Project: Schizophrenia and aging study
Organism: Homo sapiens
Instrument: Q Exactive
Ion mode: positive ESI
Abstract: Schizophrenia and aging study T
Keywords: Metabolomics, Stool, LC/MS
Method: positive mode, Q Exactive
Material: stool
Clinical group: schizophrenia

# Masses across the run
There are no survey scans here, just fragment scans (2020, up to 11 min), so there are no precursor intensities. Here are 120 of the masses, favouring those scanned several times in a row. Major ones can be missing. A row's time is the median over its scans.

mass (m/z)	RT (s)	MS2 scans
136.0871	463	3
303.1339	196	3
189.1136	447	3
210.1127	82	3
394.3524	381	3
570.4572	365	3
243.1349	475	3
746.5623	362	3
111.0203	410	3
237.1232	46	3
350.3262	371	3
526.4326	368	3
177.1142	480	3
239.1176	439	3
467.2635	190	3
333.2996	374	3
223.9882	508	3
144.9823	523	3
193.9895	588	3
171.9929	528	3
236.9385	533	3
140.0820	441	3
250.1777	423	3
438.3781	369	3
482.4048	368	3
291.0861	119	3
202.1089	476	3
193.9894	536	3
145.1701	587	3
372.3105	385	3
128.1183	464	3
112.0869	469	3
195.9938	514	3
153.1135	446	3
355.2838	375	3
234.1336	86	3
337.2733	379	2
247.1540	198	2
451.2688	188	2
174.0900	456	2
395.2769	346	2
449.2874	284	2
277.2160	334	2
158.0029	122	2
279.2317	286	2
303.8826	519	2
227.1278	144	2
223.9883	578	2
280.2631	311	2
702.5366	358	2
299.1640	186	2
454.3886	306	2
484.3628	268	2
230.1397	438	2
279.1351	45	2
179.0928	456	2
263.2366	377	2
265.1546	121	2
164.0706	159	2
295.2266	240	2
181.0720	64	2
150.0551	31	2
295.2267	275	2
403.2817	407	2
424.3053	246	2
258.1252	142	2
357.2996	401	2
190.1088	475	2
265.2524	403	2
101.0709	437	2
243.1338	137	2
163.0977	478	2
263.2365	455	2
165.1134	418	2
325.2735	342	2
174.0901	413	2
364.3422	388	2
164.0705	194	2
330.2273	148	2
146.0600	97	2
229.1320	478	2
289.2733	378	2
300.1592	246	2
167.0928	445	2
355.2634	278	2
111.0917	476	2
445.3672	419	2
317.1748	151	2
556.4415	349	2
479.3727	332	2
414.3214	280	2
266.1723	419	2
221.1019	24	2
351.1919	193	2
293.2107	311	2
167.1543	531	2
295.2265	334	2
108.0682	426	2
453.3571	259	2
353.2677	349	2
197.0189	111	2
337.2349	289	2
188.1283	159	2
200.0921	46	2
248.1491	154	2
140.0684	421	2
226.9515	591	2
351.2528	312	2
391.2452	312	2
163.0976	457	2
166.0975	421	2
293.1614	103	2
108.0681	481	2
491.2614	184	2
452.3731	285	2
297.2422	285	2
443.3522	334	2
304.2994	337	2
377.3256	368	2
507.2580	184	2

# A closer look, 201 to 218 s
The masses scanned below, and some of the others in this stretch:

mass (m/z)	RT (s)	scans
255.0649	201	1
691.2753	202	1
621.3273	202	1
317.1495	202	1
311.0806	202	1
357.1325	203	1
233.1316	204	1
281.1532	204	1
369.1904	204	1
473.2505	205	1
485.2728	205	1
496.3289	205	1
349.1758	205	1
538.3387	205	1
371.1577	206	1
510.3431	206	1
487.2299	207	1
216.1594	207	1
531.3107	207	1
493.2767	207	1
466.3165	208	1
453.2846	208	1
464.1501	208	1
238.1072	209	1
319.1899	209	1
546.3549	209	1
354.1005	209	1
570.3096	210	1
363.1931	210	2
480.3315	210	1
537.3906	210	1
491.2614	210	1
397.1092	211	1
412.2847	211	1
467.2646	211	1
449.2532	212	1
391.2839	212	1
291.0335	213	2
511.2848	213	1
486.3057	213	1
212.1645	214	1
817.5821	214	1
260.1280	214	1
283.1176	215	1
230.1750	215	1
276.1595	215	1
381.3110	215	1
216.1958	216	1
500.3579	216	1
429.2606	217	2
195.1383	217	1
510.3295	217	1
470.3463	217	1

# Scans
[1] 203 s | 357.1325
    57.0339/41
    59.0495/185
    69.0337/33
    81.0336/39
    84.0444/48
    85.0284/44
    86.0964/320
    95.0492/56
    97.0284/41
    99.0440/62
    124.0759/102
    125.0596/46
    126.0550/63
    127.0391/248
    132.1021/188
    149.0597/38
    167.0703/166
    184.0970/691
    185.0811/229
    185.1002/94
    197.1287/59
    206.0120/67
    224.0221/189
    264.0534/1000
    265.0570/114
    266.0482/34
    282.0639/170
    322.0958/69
Putatively topiramate (C12H21NO8S, [M+NH4]+): CC1(C)OC2COC3(COS(N)(=O)=O)OC(C)(C)OC3C2O1 A positional isomer or stereoisomer could give the same spectrum.
Peaks: m/z 57.0339 C3H5O+ | m/z 59.0495 C3H7O+ | m/z 69.0337 C4H5O+ | m/z 81.0336 C5H5O+ | m/z 84.0444 C4H6NO+ | m/z 85.0284 C4H5O2+ | m/z 95.0492 C6H7O+ | m/z 97.0284 C5H5O2+ | m/z 99.0440 C5H7O2+ | m/z 124.0759 C7H10NO+ | m/z 125.0596 C7H9O2+ | m/z 126.0550 C6H8NO2+ | m/z 127.0391 C6H7O3+ | m/z 149.0597 C9H9O2+ | m/z 167.0703 C9H11O3+ | m/z 184.0970 C9H14NO3+ | m/z 185.0811 C9H13O4+ | m/z 224.0221 C6H10NO6S+ (C6H15NO2 lost) | m/z 264.0534 C9H14NO6S+ | m/z 282.0639 C9H16NO7S+ (C3H9NO lost) | m/z 322.0958 C12H20NO7S+ (H2O + NH3 lost)

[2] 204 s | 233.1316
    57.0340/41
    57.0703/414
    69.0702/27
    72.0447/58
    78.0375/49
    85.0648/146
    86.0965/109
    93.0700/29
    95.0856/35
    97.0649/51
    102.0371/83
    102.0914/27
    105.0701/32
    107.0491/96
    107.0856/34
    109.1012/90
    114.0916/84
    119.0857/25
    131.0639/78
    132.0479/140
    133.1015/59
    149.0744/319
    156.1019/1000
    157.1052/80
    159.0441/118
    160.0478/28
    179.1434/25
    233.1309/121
Likely formula C10H20N2O2S ([M+H]+, ion C10H21N2O2S+). Estimated probability 0.96. Class: Carboxylic acids and derivatives.
Peaks: m/z 57.0340 C3H5O+ (C7H16N2OS lost) | m/z 57.0703 C4H9+ (C6H12N2O2S lost) | m/z 72.0447 C3H6NO+ (C7H15NOS lost) | m/z 78.0375 C2H8NS+ (C8H13NO2 lost) | m/z 85.0648 C5H9O+ (C5H12N2OS lost) | m/z 86.0965 C5H12N+ (C5H9NO2S lost) | m/z 97.0649 C6H9O+ (C4H12N2OS lost) | m/z 102.0371 C4H8NS+ (C6H13NO2 lost) | m/z 107.0491 C7H7O+ | m/z 109.1012 C8H13+ (C2H8N2O2S lost) | m/z 114.0916 C6H12NO+ (C4H9NOS lost) | m/z 131.0639 C5H11N2S+ (C5H10O2 lost) | m/z 132.0479 C5H10NOS+ (C5H11NO lost) | m/z 133.1015 C10H13+ | m/z 149.0744 C5H13N2OS+ (C5H8O lost) | m/z 156.1019 C8H14NO2+ (C2H7NS lost) | m/z 233.1309 C10H21N2O2S+ precursor
Ranked candidates for C10H20N2O2S [M+H]+: CCC(C)C(=O)NCCC(=O)NCCS (in silico) 0.15 | other 0.85

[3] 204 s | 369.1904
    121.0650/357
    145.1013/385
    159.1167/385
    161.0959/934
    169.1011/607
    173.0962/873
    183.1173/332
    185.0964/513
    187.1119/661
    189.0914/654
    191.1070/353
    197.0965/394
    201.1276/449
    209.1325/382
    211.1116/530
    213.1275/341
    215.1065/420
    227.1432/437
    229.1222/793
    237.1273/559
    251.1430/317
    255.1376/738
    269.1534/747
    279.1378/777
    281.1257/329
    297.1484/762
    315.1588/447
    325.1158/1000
Composition C19H29O7+; not identified further. Estimated probability 0.97.
Peaks: m/z 121.0650 C8H9O+ | m/z 145.1013 C11H13+ | m/z 159.1167 C12H15+ | m/z 161.0959 C11H13O+ | m/z 169.1011 C13H13+ | m/z 173.0962 C12H13O+ (C7H16O6 lost) | m/z 183.1173 C14H15+ | m/z 185.0964 C13H13O+ | m/z 187.1119 C13H15O+ (C6H14O6 lost) | m/z 189.0914 C12H13O2+ (C7H16O5 lost) | m/z 191.1070 C12H15O2+ (C7H14O5 lost) | m/z 197.0965 C14H13O+ | m/z 201.1276 C14H17O+ (C5H12O6 lost) | m/z 209.1325 C16H17+ | m/z 227.1432 C16H19O+ | m/z 237.1273 C17H17O+ | m/z 251.1430 C18H19O+ | m/z 255.1376 C17H19O2+ | m/z 269.1534 C18H21O2+ | m/z 279.1378 C19H19O2+ | m/z 297.1484 C19H21O3+ | m/z 315.1588 C19H23O4+ (3 H2O lost)

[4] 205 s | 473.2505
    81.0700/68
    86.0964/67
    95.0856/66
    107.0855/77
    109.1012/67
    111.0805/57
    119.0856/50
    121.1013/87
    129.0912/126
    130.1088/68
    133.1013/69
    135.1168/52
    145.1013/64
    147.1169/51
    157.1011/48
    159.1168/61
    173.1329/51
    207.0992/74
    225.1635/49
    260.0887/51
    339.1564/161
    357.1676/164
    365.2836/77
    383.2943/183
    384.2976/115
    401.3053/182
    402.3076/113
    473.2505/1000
Small ions: 173.1329 C13H17+, 159.1168 C12H15+, 157.1011 C12H13+, 147.1169 C11H15+, 145.1013 C11H13+, 135.1168 C10H15+, 133.1013 C10H13+, 129.0912 C7H13O2+, 121.1013 C9H13+, 119.0856 C9H11+, 111.0805 C7H11O+, 109.1012 C8H13+, 107.0855 C8H11+, 95.0856 C7H11+, 86.0964 C5H12N+, 81.0700 C6H9+. Formula: undetermined. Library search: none.

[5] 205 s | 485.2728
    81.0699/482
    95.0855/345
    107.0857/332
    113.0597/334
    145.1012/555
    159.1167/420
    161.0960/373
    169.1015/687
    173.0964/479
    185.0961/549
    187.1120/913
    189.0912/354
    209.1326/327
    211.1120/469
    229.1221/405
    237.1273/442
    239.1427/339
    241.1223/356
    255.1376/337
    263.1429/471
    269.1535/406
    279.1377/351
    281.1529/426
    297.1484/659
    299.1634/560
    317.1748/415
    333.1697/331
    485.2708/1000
Small ions: 169.1015 C13H13+, 159.1167 C12H15+, 145.1012 C11H13+, 113.0597 C6H9O2+, 107.0857 C8H11+, 95.0855 C7H11+, 81.0699 C6H9+. Formula: undetermined. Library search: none.

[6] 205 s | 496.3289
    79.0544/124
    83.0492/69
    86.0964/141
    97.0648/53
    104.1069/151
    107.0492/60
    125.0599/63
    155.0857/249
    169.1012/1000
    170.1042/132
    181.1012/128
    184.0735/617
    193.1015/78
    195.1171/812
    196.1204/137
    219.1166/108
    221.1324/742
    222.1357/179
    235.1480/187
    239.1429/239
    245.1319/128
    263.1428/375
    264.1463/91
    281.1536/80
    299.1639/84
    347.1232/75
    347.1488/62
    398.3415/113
Small ions: 169.1012 C13H13+, 155.0857 C12H11+, 125.0599 C7H9O2+, 107.0492 C7H7O+, 104.1069 C5H14NO+, 97.0648 C6H9O+, 86.0964 C5H12N+, 83.0492 C5H7O+, 79.0544 C6H7+. Formula: undetermined. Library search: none.

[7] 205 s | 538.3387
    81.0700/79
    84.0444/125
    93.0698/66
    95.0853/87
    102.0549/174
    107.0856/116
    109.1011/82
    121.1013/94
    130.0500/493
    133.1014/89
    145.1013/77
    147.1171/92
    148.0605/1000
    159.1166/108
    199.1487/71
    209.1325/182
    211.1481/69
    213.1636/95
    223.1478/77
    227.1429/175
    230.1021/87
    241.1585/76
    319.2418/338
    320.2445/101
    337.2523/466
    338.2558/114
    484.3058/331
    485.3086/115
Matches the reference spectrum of Glu-CA. Formula C29H47NO8, ion [M+H]+, structure OC(=O)CCC(NC(=O)CCC(C)C1CCC2C3C(O)CC4CC(O)CCC4(C)C3CC(O)C12C)C(=O)O. Alternative with the same formula: Glu-aMCA (CC(CCC(=O)NC(CCC(=O)O)C(=O)O)C1CCC2C3C(O)C(O)C4CC(O)CCC4(C)C3CCC12C).
Peaks: m/z 84.0444 C4H6NO+ | m/z 95.0853 C7H11+ | m/z 102.0549 C4H8NO2+ | m/z 107.0856 C8H11+ | m/z 109.1011 C8H13+ | m/z 130.0500 C5H8NO3+ | m/z 133.1014 C10H13+ | m/z 145.1013 C11H13+ | m/z 147.1171 C11H15+ | m/z 148.0605 C5H10NO4+ | m/z 159.1166 C12H15+ | m/z 199.1487 C15H19+ | m/z 209.1325 C16H17+ | m/z 211.1481 C16H19+ | m/z 213.1636 C16H21+ | m/z 223.1478 C17H19+ | m/z 227.1429 C16H19O+ | m/z 230.1021 C10H16NO5+ | m/z 241.1585 C17H21O+ | m/z 484.3058 C29H42NO5+ (3 H2O lost)

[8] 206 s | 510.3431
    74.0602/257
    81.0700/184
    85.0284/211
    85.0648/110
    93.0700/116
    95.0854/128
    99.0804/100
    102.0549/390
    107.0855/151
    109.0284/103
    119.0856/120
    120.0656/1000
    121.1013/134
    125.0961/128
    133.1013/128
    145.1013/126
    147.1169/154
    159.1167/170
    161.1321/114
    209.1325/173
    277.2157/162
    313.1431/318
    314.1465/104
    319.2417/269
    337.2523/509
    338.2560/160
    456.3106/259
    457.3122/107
[M+H]+ of C28H47NO7; probably Thr-CA, CC(O)C(NC(=O)CCC(C)C1CCC2C3C(O)CC4CC(O)CCC4(C)C3CC(O)C12C)C(=O)O or a near isomer. Estimated probability 0.87.
Peaks: m/z 74.0602 C3H8NO+ | m/z 81.0700 C6H9+ | m/z 85.0284 C4H5O2+ | m/z 85.0648 C5H9O+ | m/z 93.0700 C7H9+ | m/z 95.0854 C7H11+ | m/z 99.0804 C6H11O+ | m/z 102.0549 C4H8NO2+ | m/z 107.0855 C8H11+ | m/z 109.0284 C6H5O2+ | m/z 119.0856 C9H11+ | m/z 120.0656 C4H10NO3+ | m/z 121.1013 C9H13+ | m/z 125.0961 C8H13O+ | m/z 133.1013 C10H13+ | m/z 145.1013 C11H13+ | m/z 147.1169 C11H15+ | m/z 159.1167 C12H15+ | m/z 161.1321 C12H17+ | m/z 209.1325 C16H17+ | m/z 277.2157 C18H29O2+ | m/z 456.3106 C28H42NO4+ (3 H2O lost)

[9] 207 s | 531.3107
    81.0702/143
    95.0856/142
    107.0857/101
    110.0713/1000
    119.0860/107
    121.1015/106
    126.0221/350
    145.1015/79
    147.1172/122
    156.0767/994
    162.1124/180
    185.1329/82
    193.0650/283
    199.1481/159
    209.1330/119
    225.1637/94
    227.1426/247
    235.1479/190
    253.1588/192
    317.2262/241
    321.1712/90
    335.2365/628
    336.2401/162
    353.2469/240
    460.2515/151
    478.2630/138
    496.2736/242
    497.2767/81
Tentative composition C26H47N2O7S+. This spectrum alone may not be enough to confirm it. Estimated probability 0.55.
Peaks: m/z 81.0702 C6H9+ | m/z 95.0856 C7H11+ | m/z 107.0857 C8H11+ | m/z 119.0860 C9H11+ | m/z 121.1015 C9H13+ | m/z 126.0221 C2H8NO3S+ | m/z 145.1015 C11H13+ | m/z 147.1172 C11H15+ | m/z 162.1124 C7H16NO3+ | m/z 185.1329 C14H17+ | m/z 199.1481 C15H19+ | m/z 209.1330 C16H17+ | m/z 225.1637 C17H21+ | m/z 227.1426 C16H19O+ | m/z 460.2515 C26H38NO4S+ | m/z 478.2630 C26H40NO5S+ (2 H2O + NH3 lost) | m/z 496.2736 C26H42NO6S+ (H2O + NH3 lost)
Ranked candidates for C26H43NO7S [M+NH4]+: CC(CCC(=O)NCCS(=O)(=O)O)C1CCC2C3C(=O)C(O)C4CC(O)CCC4(C)C3CCC12C (in silico) 0.08 | 7-oxo-taurodeoxycholate, CC(CCC(=O)NCCS(=O)(=O)O)C1CCC2C3C(=O)CC4CC(O)CCC4(C)C3CC(O)C12C 0.08 | other 0.84

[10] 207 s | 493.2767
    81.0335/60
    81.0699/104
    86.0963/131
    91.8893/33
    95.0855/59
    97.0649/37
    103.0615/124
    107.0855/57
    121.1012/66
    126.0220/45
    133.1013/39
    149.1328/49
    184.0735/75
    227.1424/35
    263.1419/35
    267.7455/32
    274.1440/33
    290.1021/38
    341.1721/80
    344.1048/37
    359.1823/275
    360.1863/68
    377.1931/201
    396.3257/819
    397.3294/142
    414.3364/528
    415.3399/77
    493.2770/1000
Small ions: 149.1328 C11H17+, 121.1012 C9H13+, 107.0855 C8H11+, 95.0855 C7H11+, 86.0963 C5H12N+, 81.0699 C6H9+, 81.0335 C5H5O+. Formula: undetermined. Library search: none.

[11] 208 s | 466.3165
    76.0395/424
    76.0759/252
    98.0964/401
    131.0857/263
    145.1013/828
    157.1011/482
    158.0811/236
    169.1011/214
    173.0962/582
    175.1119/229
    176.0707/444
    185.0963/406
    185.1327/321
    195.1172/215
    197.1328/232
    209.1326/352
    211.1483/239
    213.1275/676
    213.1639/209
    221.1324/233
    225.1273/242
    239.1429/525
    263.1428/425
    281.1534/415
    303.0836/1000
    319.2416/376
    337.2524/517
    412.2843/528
Composition C26H44NO6+; not identified further. Estimated probability 1.00.
Peaks: m/z 76.0395 C2H6NO2+ | m/z 76.0759 C3H10NO+ | m/z 98.0964 C6H12N+ | m/z 131.0857 C10H11+ | m/z 145.1013 C11H13+ | m/z 157.1011 C12H13+ | m/z 158.0811 C7H12NO3+ | m/z 169.1011 C13H13+ | m/z 173.0962 C12H13O+ | m/z 175.1119 C12H15O+ | m/z 176.0707 C10H10NO2+ | m/z 185.0963 C13H13O+ | m/z 185.1327 C14H17+ | m/z 195.1172 C15H15+ | m/z 197.1328 C15H17+ | m/z 209.1326 C16H17+ | m/z 211.1483 C16H19+ | m/z 213.1275 C15H17O+ | m/z 213.1639 C16H21+ | m/z 221.1324 C17H17+ | m/z 225.1273 C16H17O+ | m/z 239.1429 C17H19O+ | m/z 319.2416 C24H31+ | m/z 337.2524 C24H33O+ | m/z 412.2843 C26H38NO3+ (3 H2O lost)

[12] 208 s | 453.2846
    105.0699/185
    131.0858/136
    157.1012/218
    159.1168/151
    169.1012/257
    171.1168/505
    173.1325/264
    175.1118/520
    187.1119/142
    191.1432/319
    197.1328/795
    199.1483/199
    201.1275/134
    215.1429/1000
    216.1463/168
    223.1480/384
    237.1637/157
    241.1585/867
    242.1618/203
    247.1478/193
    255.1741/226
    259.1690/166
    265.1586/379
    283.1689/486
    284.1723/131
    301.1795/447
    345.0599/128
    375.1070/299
Likely formula C25H40O7 ([M+H]+, ion C25H41O7+). Estimated probability 0.98.
Peaks: m/z 105.0699 C8H9+ | m/z 131.0858 C10H11+ | m/z 157.1012 C12H13+ | m/z 159.1168 C12H15+ | m/z 169.1012 C13H13+ | m/z 171.1168 C13H15+ | m/z 173.1325 C13H17+ | m/z 175.1118 C12H15O+ | m/z 187.1119 C13H15O+ | m/z 191.1432 C13H19O+ | m/z 197.1328 C15H17+ | m/z 199.1483 C15H19+ | m/z 201.1275 C14H17O+ | m/z 215.1429 C15H19O+ | m/z 223.1480 C17H19+ | m/z 237.1637 C18H21+ | m/z 241.1585 C17H21O+ | m/z 247.1478 C19H19+ | m/z 259.1690 C17H23O2+ (C8H18O5 lost)
Ranked candidates for C25H40O7 [M+H]+: CCC(C)(C)C(=O)OC1CC(C)C(O)C2=CC(O)C(C)C(CCC3CC(O)CC(=O)O3)C21 0.09 | CCC(C)(C)C(=O)OC1CC(CO)C=C2C=CC(C)C(CCC(O)CC(O)CC(=O)O)C21 0.07 | other 0.84

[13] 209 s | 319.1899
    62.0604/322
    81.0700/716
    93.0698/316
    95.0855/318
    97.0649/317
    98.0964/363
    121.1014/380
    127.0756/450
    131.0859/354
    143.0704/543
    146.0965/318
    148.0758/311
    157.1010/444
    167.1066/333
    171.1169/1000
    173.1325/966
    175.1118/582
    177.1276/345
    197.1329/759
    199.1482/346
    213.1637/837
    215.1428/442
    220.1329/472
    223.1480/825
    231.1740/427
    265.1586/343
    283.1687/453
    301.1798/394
Likely formula C19H26O4 ([M+H]+, ion C19H27O4+). Estimated probability 0.82.
Peaks: m/z 81.0700 C6H9+ | m/z 93.0698 C7H9+ | m/z 95.0855 C7H11+ | m/z 97.0649 C6H9O+ | m/z 121.1014 C9H13+ (C10H14O4 lost) | m/z 127.0756 C7H11O2+ (C12H16O2 lost) | m/z 131.0859 C10H11+ (C9H16O4 lost) | m/z 143.0704 C7H11O3+ (C12H16O lost) | m/z 157.1010 C12H13+ (C7H14O4 lost) | m/z 167.1066 C10H15O2+ (C9H12O2 lost) | m/z 171.1169 C13H15+ (C6H12O4 lost) | m/z 173.1325 C13H17+ (C6H10O4 lost) | m/z 175.1118 C12H15O+ (C7H12O3 lost) | m/z 177.1276 C12H17O+ (C7H10O3 lost) | m/z 197.1329 C15H17+ (C4H10O4 lost) | m/z 199.1482 C15H19+ (C4H8O4 lost) | m/z 213.1637 C16H21+ (C3H6O4 lost) | m/z 215.1428 C15H19O+ (C4H8O3 lost) | m/z 223.1480 C17H19+ | m/z 231.1740 C16H23O+ (C3H4O3 lost) | m/z 265.1586 C19H21O+ (3 H2O lost) | m/z 283.1687 C19H23O2+ (2 H2O lost) | m/z 301.1798 C19H25O3+ (H2O lost)

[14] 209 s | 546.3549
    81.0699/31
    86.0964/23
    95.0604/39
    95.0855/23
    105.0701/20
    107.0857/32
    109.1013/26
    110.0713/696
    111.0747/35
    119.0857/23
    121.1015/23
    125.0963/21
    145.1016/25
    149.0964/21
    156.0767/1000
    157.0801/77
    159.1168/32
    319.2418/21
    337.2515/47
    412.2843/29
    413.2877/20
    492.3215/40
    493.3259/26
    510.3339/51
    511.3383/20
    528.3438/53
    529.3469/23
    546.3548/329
Likely formula C30H47N3O6 ([M+H]+, ion C30H48N3O6+). Estimated probability 0.96.
Peaks: m/z 110.0713 C5H8N3+ | m/z 156.0767 C6H10N3O2+ | m/z 492.3215 C30H42N3O3+ (3 H2O lost) | m/z 510.3339 C30H44N3O4+ (2 H2O lost) | m/z 528.3438 C30H46N3O5+ (H2O lost) | m/z 546.3548 C30H48N3O6+ precursor
Ranked candidates for C30H47N3O6 [M+H]+: His-CA, CC(CCC(=O)NC(Cc1cnc[nH]1)C(=O)O)C1CCC2C3C(O)CC4CC(O)CCC4(C)C3CC(O)C12C 0.14 | His-bMCA, CC(CCC(=O)NC(Cc1cnc[nH]1)C(=O)O)C1CCC2C3C(O)C(O)C4CC(O)CCC4(C)C3CCC12C (in silico) 0.08 | other 0.78

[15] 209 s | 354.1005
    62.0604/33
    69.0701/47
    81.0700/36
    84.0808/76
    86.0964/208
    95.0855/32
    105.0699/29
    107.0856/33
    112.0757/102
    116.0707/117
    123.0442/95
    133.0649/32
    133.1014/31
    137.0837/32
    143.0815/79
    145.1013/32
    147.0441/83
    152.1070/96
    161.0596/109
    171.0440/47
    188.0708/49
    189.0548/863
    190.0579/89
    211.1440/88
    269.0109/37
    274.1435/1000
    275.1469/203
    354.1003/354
Likely formula C16H19NO6S ([M+H]+, ion C16H20NO6S+). Estimated probability 0.96.
Peaks: m/z 69.0701 C5H9+ | m/z 84.0808 C5H10N+ | m/z 86.0964 C5H12N+ | m/z 112.0757 C6H10NO+ | m/z 116.0707 C5H10NO2+ | m/z 123.0442 C7H7O2+ | m/z 147.0441 C9H7O2+ | m/z 152.1070 C9H14NO+ | m/z 161.0596 C10H9O2+ (C6H11NO4S lost) | m/z 171.0440 C11H7O2+ (C5H13NO4S lost) | m/z 188.0708 C11H10NO2+ (C5H10O4S lost) | m/z 189.0548 C11H9O3+ (C5H11NO3S lost) | m/z 274.1435 C16H20NO3+ (SO3 lost) | m/z 354.1003 C16H20NO6S+ precursor
Ranked candidates for C16H19NO6S [M+H]+: O=C(C=CC=Cc1ccc(O)c(OS(=O)(=O)O)c1)N1CCCCC1 (in silico) 0.08 | O=C(C=CC=Cc1ccc(OS(=O)(=O)O)c(O)c1)N1CCCCC1 (in silico) 0.07 | other 0.85

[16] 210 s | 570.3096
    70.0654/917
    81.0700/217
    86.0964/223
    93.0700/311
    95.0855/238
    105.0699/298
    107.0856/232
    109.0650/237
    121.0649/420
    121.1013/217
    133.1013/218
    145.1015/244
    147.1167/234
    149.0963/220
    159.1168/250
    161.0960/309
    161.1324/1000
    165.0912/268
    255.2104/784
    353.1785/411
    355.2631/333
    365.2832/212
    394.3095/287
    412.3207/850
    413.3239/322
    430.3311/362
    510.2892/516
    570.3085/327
Likely formula C29H47NO8S ([M+H]+, ion C29H48NO8S+). Estimated probability 0.91.
Peaks: m/z 70.0654 C4H8N+ | m/z 81.0700 C6H9+ | m/z 86.0964 C5H12N+ | m/z 93.0700 C7H9+ | m/z 95.0855 C7H11+ | m/z 105.0699 C8H9+ | m/z 107.0856 C8H11+ | m/z 109.0650 C7H9O+ | m/z 121.0649 C8H9O+ | m/z 121.1013 C9H13+ | m/z 133.1013 C10H13+ | m/z 145.1015 C11H13+ | m/z 147.1167 C11H15+ | m/z 149.0963 C10H13O+ | m/z 159.1168 C12H15+ | m/z 161.0960 C11H13O+ | m/z 161.1324 C12H17+ | m/z 165.0912 C10H13O2+ | m/z 255.2104 C19H27+ | m/z 353.1785 C19H29O4S+ | m/z 355.2631 C24H35O2+ | m/z 365.2832 C26H37O+ | m/z 394.3095 C27H40NO+ | m/z 412.3207 C27H42NO2+ (C2H6O6S lost) | m/z 430.3311 C27H44NO3+ (C2H4O5S lost) | m/z 510.2892 C27H44NO6S+ (C2H4O2 lost) | m/z 570.3085 C29H48NO8S+ precursor

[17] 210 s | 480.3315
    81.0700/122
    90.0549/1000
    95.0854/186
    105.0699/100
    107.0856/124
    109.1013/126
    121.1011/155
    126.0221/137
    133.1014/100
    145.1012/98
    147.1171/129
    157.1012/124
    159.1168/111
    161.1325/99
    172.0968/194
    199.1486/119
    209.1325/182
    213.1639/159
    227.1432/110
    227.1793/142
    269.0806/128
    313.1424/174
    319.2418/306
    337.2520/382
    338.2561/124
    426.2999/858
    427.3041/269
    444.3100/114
[M+H]+ of C27H45NO6: Ala-CA, CC(NC(=O)CCC(C)C1CCC2C3C(O)CC4CC(O)CCC4(C)C3CC(O)C12C)C(=O)O, or an isomer much like it. Estimated probability 0.91. Class: Steroids and steroid derivatives.
Peaks: m/z 81.0700 C6H9+ | m/z 90.0549 C3H8NO2+ | m/z 95.0854 C7H11+ | m/z 105.0699 C8H9+ | m/z 107.0856 C8H11+ | m/z 109.1013 C8H13+ | m/z 121.1011 C9H13+ | m/z 133.1014 C10H13+ | m/z 145.1012 C11H13+ | m/z 147.1171 C11H15+ | m/z 157.1012 C12H13+ | m/z 159.1168 C12H15+ | m/z 161.1325 C12H17+ | m/z 172.0968 C8H14NO3+ | m/z 199.1486 C15H19+ | m/z 209.1325 C16H17+ | m/z 213.1639 C16H21+ | m/z 227.1432 C16H19O+ | m/z 227.1793 C17H23+ | m/z 319.2418 C24H31+ | m/z 337.2520 C24H33O+ | m/z 426.2999 C27H40NO3+ (3 H2O lost) | m/z 444.3100 C27H42NO4+ (2 H2O lost)
Ranked candidates for C27H45NO6 [M+H]+: Ala-CA, CC(NC(=O)CCC(C)C1CCC2C3C(O)CC4CC(O)CCC4(C)C3CC(O)C12C)C(=O)O 0.17 | CC(CCC(=O)NCCC(=O)O)C1CCC2C3C(O)CC4CC(O)CCC4(C)C3CC(O)C12C 0.03 | other 0.80

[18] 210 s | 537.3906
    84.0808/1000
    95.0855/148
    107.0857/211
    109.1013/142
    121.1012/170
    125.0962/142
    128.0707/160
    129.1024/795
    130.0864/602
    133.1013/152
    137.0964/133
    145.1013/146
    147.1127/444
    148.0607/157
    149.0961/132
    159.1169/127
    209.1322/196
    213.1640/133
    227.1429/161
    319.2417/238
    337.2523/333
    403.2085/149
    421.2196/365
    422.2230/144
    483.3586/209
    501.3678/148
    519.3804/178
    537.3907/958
[M+H]+ of C30H52N2O6. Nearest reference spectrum Lys-CA, CC(CCC(=O)NC(CCCCN)C(=O)O)C1CCC2C3C(O)CC4CC(O)CCC4(C)C3CC(O)C12C; the fit is partial, so an isomer is as likely.
Peaks: m/z 84.0808 C5H10N+ | m/z 95.0855 C7H11+ | m/z 107.0857 C8H11+ | m/z 109.1013 C8H13+ | m/z 121.1012 C9H13+ | m/z 128.0707 C6H10NO2+ | m/z 129.1024 C6H13N2O+ | m/z 130.0864 C6H12NO2+ | m/z 133.1013 C10H13+ | m/z 145.1013 C11H13+ | m/z 147.1127 C6H15N2O2+ | m/z 159.1169 C12H15+ | m/z 209.1322 C16H17+ | m/z 213.1640 C16H21+ | m/z 227.1429 C16H19O+ | m/z 483.3586 C30H47N2O3+ (3 H2O lost) | m/z 501.3678 C30H49N2O4+ (2 H2O lost) | m/z 519.3804 C30H51N2O5+ (H2O lost) | m/z 537.3907 C30H53N2O6+ precursor

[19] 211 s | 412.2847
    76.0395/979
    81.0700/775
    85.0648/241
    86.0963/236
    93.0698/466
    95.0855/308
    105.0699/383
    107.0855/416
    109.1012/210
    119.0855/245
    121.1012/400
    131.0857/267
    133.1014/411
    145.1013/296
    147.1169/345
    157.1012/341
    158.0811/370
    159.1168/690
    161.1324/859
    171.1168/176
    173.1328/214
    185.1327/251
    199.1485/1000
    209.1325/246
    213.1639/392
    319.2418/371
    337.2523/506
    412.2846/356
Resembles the [M+H-2H2O]+ spectrum of Glycoursodeoxycholic acid (CC(CCC(=O)NCC(=O)O)C1CCC2C3C(O)CC4CC(O)CCC4(C)C3CCC12C, m/z 414.3003); the precursor differs by -H2. That gives C26H38NO3+. Treat the relationship as a lead only.
Peaks: m/z 76.0395 C2H6NO2+ | m/z 81.0700 C6H9+ | m/z 85.0648 C5H9O+ | m/z 93.0698 C7H9+ | m/z 95.0855 C7H11+ | m/z 105.0699 C8H9+ | m/z 107.0855 C8H11+ | m/z 109.1012 C8H13+ | m/z 119.0855 C9H11+ | m/z 121.1012 C9H13+ | m/z 131.0857 C10H11+ | m/z 133.1014 C10H13+ | m/z 145.1013 C11H13+ | m/z 147.1169 C11H15+ | m/z 157.1012 C12H13+ | m/z 158.0811 C7H12NO3+ | m/z 159.1168 C12H15+ | m/z 161.1324 C12H17+ | m/z 171.1168 C13H15+ | m/z 173.1328 C13H17+ | m/z 185.1327 C14H17+ | m/z 199.1485 C15H19+ | m/z 209.1325 C16H17+ | m/z 213.1639 C16H21+ (C10H17NO3 lost) | m/z 319.2418 C24H31+ (C2H7NO3 lost) | m/z 337.2523 C24H33O+ (C2H5NO2 lost) | m/z 412.2846 C26H38NO3+ precursor

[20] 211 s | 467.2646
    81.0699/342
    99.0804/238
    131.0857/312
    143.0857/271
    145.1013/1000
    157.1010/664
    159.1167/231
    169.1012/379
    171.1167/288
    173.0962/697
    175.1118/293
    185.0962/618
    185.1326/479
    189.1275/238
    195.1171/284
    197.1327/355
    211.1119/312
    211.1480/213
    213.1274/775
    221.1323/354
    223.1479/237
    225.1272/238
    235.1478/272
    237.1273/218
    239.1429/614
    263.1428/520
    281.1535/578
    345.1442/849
Small ions: 171.1167 C13H15+, 169.1012 C13H13+, 159.1167 C12H15+, 157.1010 C12H13+, 145.1013 C11H13+, 143.0857 C11H11+, 131.0857 C10H11+, 99.0804 C6H11O+, 81.0699 C6H9+. Formula: undetermined. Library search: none.

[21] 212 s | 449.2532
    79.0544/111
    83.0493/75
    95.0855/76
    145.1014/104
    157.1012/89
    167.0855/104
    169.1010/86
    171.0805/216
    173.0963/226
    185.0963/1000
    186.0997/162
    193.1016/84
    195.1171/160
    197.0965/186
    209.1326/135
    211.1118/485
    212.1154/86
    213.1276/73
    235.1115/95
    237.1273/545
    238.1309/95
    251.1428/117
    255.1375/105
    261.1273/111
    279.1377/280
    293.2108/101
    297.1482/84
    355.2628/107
Likely formula C25H36O7 ([M+H]+, ion C25H37O7+). Estimated probability 0.98.
Peaks: m/z 79.0544 C6H7+ | m/z 83.0493 C5H7O+ | m/z 95.0855 C7H11+ | m/z 145.1014 C11H13+ | m/z 157.1012 C12H13+ | m/z 167.0855 C13H11+ | m/z 169.1010 C13H13+ | m/z 171.0805 C12H11O+ | m/z 173.0963 C12H13O+ | m/z 185.0963 C13H13O+ | m/z 193.1016 C15H13+ | m/z 195.1171 C15H15+ | m/z 197.0965 C14H13O+ | m/z 209.1326 C16H17+ | m/z 211.1118 C15H15O+ | m/z 213.1276 C15H17O+ | m/z 235.1115 C17H15O+ | m/z 237.1273 C17H17O+ | m/z 255.1375 C17H19O2+ (C8H18O5 lost) | m/z 293.2108 C18H29O3+ (C7H8O4 lost)
Ranked candidates for C25H36O7 [M+H]+: CCC(C)(C)C(=O)OC1CC(C(=O)O)C=C2C=CC(C)C(CCC3CC(O)CC(=O)O3)C21 0.45 | CCC(C)(C)C(=O)OC1CC(CO)=CC2=CC(=O)C(C)C(CCC3CC(O)CC(=O)O3)C21 (in silico) 0.04 | other 0.51

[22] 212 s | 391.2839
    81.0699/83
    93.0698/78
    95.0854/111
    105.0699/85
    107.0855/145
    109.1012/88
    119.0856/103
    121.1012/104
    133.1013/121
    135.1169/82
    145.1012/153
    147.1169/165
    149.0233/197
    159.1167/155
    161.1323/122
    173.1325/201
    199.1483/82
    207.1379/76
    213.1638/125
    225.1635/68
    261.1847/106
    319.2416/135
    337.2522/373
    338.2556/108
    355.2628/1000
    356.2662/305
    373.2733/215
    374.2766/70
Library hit: cholic acid; C24H40O5; [M+H-H2O]+; CC(CCC(=O)O)C1CCC2C3C(O)CC4CC(O)CCC4(C)C3CC(O)C12C. The isomer 3a,4b,7a-trihydroxy-5b-cholanoic acid (CC(CCC(=O)O)C1CCC2C3C(O)CC4C(O)C(O)CCC4(C)C3CCC12C) fits about as well.
Peaks: m/z 105.0699 C8H9+ | m/z 107.0855 C8H11+ | m/z 109.1012 C8H13+ | m/z 119.0856 C9H11+ | m/z 121.1012 C9H13+ | m/z 133.1013 C10H13+ | m/z 135.1169 C10H15+ | m/z 145.1012 C11H13+ | m/z 147.1169 C11H15+ | m/z 159.1167 C12H15+ | m/z 161.1323 C12H17+ | m/z 173.1325 C13H17+ | m/z 199.1483 C15H19+ (C9H20O4 lost) | m/z 207.1379 C13H19O2+ (C11H20O2 lost) | m/z 213.1638 C16H21+ (C8H18O4 lost) | m/z 261.1847 C17H25O2+ (C7H14O2 lost) | m/z 319.2416 C24H31+ | m/z 337.2522 C24H33O+ (3 H2O lost) | m/z 355.2628 C24H35O2+ (2 H2O lost) | m/z 373.2733 C24H37O3+ (H2O lost)

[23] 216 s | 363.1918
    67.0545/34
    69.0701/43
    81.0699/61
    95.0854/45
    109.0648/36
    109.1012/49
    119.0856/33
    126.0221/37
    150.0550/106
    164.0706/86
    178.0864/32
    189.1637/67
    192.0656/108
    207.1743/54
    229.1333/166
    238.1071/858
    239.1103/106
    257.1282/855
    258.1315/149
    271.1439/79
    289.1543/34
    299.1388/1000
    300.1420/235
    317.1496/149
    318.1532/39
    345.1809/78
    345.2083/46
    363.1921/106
Likely formula C19H26N2O5 ([M+H]+, ion C19H27N2O5+). A better scan would help confirm this. Estimated probability 0.73.
Peaks: m/z 69.0701 C5H9+ | m/z 81.0699 C6H9+ | m/z 95.0854 C7H11+ | m/z 109.1012 C8H13+ | m/z 150.0550 C8H8NO2+ | m/z 164.0706 C9H10NO2+ (C10H17NO3 lost) | m/z 189.1637 C14H21+ (C5H6N2O5 lost) | m/z 192.0656 C10H10NO3+ (C9H17NO2 lost) | m/z 207.1743 C14H23O+ (C5H4N2O4 lost) | m/z 229.1333 C14H17N2O+ (C5H10O4 lost) | m/z 238.1071 C12H16NO4+ (C7H11NO lost) | m/z 257.1282 C15H17N2O2+ (C4H10O3 lost) | m/z 271.1439 C16H19N2O2+ (C3H8O3 lost) | m/z 299.1388 C17H19N2O3+ | m/z 317.1496 C17H21N2O4+ (C2H6O lost) | m/z 345.1809 C19H25N2O4+ (H2O lost) | m/z 363.1921 C19H27N2O5+ precursor

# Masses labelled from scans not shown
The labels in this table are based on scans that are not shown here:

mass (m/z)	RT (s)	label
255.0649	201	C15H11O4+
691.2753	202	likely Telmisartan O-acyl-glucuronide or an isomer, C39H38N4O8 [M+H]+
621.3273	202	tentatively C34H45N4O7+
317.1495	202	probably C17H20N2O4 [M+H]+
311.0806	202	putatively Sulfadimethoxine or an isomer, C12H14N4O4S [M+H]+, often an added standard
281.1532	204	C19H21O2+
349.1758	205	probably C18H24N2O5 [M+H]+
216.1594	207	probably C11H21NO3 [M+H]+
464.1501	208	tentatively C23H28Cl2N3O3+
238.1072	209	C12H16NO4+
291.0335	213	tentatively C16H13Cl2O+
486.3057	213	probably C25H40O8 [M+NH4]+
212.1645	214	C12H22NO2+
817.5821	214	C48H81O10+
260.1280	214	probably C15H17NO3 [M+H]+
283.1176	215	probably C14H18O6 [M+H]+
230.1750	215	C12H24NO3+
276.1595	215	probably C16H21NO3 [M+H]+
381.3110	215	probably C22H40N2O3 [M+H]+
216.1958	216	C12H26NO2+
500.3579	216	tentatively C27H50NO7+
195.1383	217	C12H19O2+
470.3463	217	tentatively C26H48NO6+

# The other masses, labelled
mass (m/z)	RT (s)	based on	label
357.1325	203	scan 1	putatively topiramate or an isomer, C12H21NO8S [M+NH4]+
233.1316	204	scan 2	probably C10H20N2O2S [M+H]+
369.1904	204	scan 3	C19H29O7+
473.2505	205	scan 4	unknown
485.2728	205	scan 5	unknown
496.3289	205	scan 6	unknown
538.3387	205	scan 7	putatively Glu-CA or an isomer, C29H47NO8 [M+H]+
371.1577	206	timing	probably [M+Na]+ of the molecule that gives 349.1758 (C18H24N2O5)
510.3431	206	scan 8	likely Thr-CA or an isomer, C28H47NO7 [M+H]+
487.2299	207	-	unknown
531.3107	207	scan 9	tentatively C26H47N2O7S+
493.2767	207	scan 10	unknown
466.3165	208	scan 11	C26H44NO6+
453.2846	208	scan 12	probably C25H40O7 [M+H]+
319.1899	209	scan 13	probably C19H26O4 [M+H]+
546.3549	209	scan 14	probably C30H47N3O6 [M+H]+
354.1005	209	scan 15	probably C16H19NO6S [M+H]+
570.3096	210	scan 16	probably C29H47NO8S [M+H]+
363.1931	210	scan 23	probably C19H26N2O5 [M+H]+
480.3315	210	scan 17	Ala-CA or an isomer, C27H45NO6 [M+H]+
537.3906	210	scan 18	tentatively Lys-CA or an isomer, C30H52N2O6 [M+H]+
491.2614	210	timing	probably [M+Na]+ of the molecule that gives 486.3057 (C25H40O8)
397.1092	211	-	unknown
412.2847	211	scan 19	C26H38NO3+
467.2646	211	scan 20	unknown
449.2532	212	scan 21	probably C25H36O7 [M+H]+
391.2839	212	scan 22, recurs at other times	putatively cholic acid or an isomer, C24H40O5 [M+H-H2O]+ (perhaps background, or a peak's tail)
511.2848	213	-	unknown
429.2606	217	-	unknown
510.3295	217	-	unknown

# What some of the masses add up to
- At 205 s, 2 masses probably come from one molecule, C18H24N2O5: 349.1758 [M+H]+ and 371.1577 [M+Na]+.
- At 213 s, 2 masses probably come from one molecule, C25H40O8: 486.3057 [M+NH4]+ and 491.2614 [M+Na]+.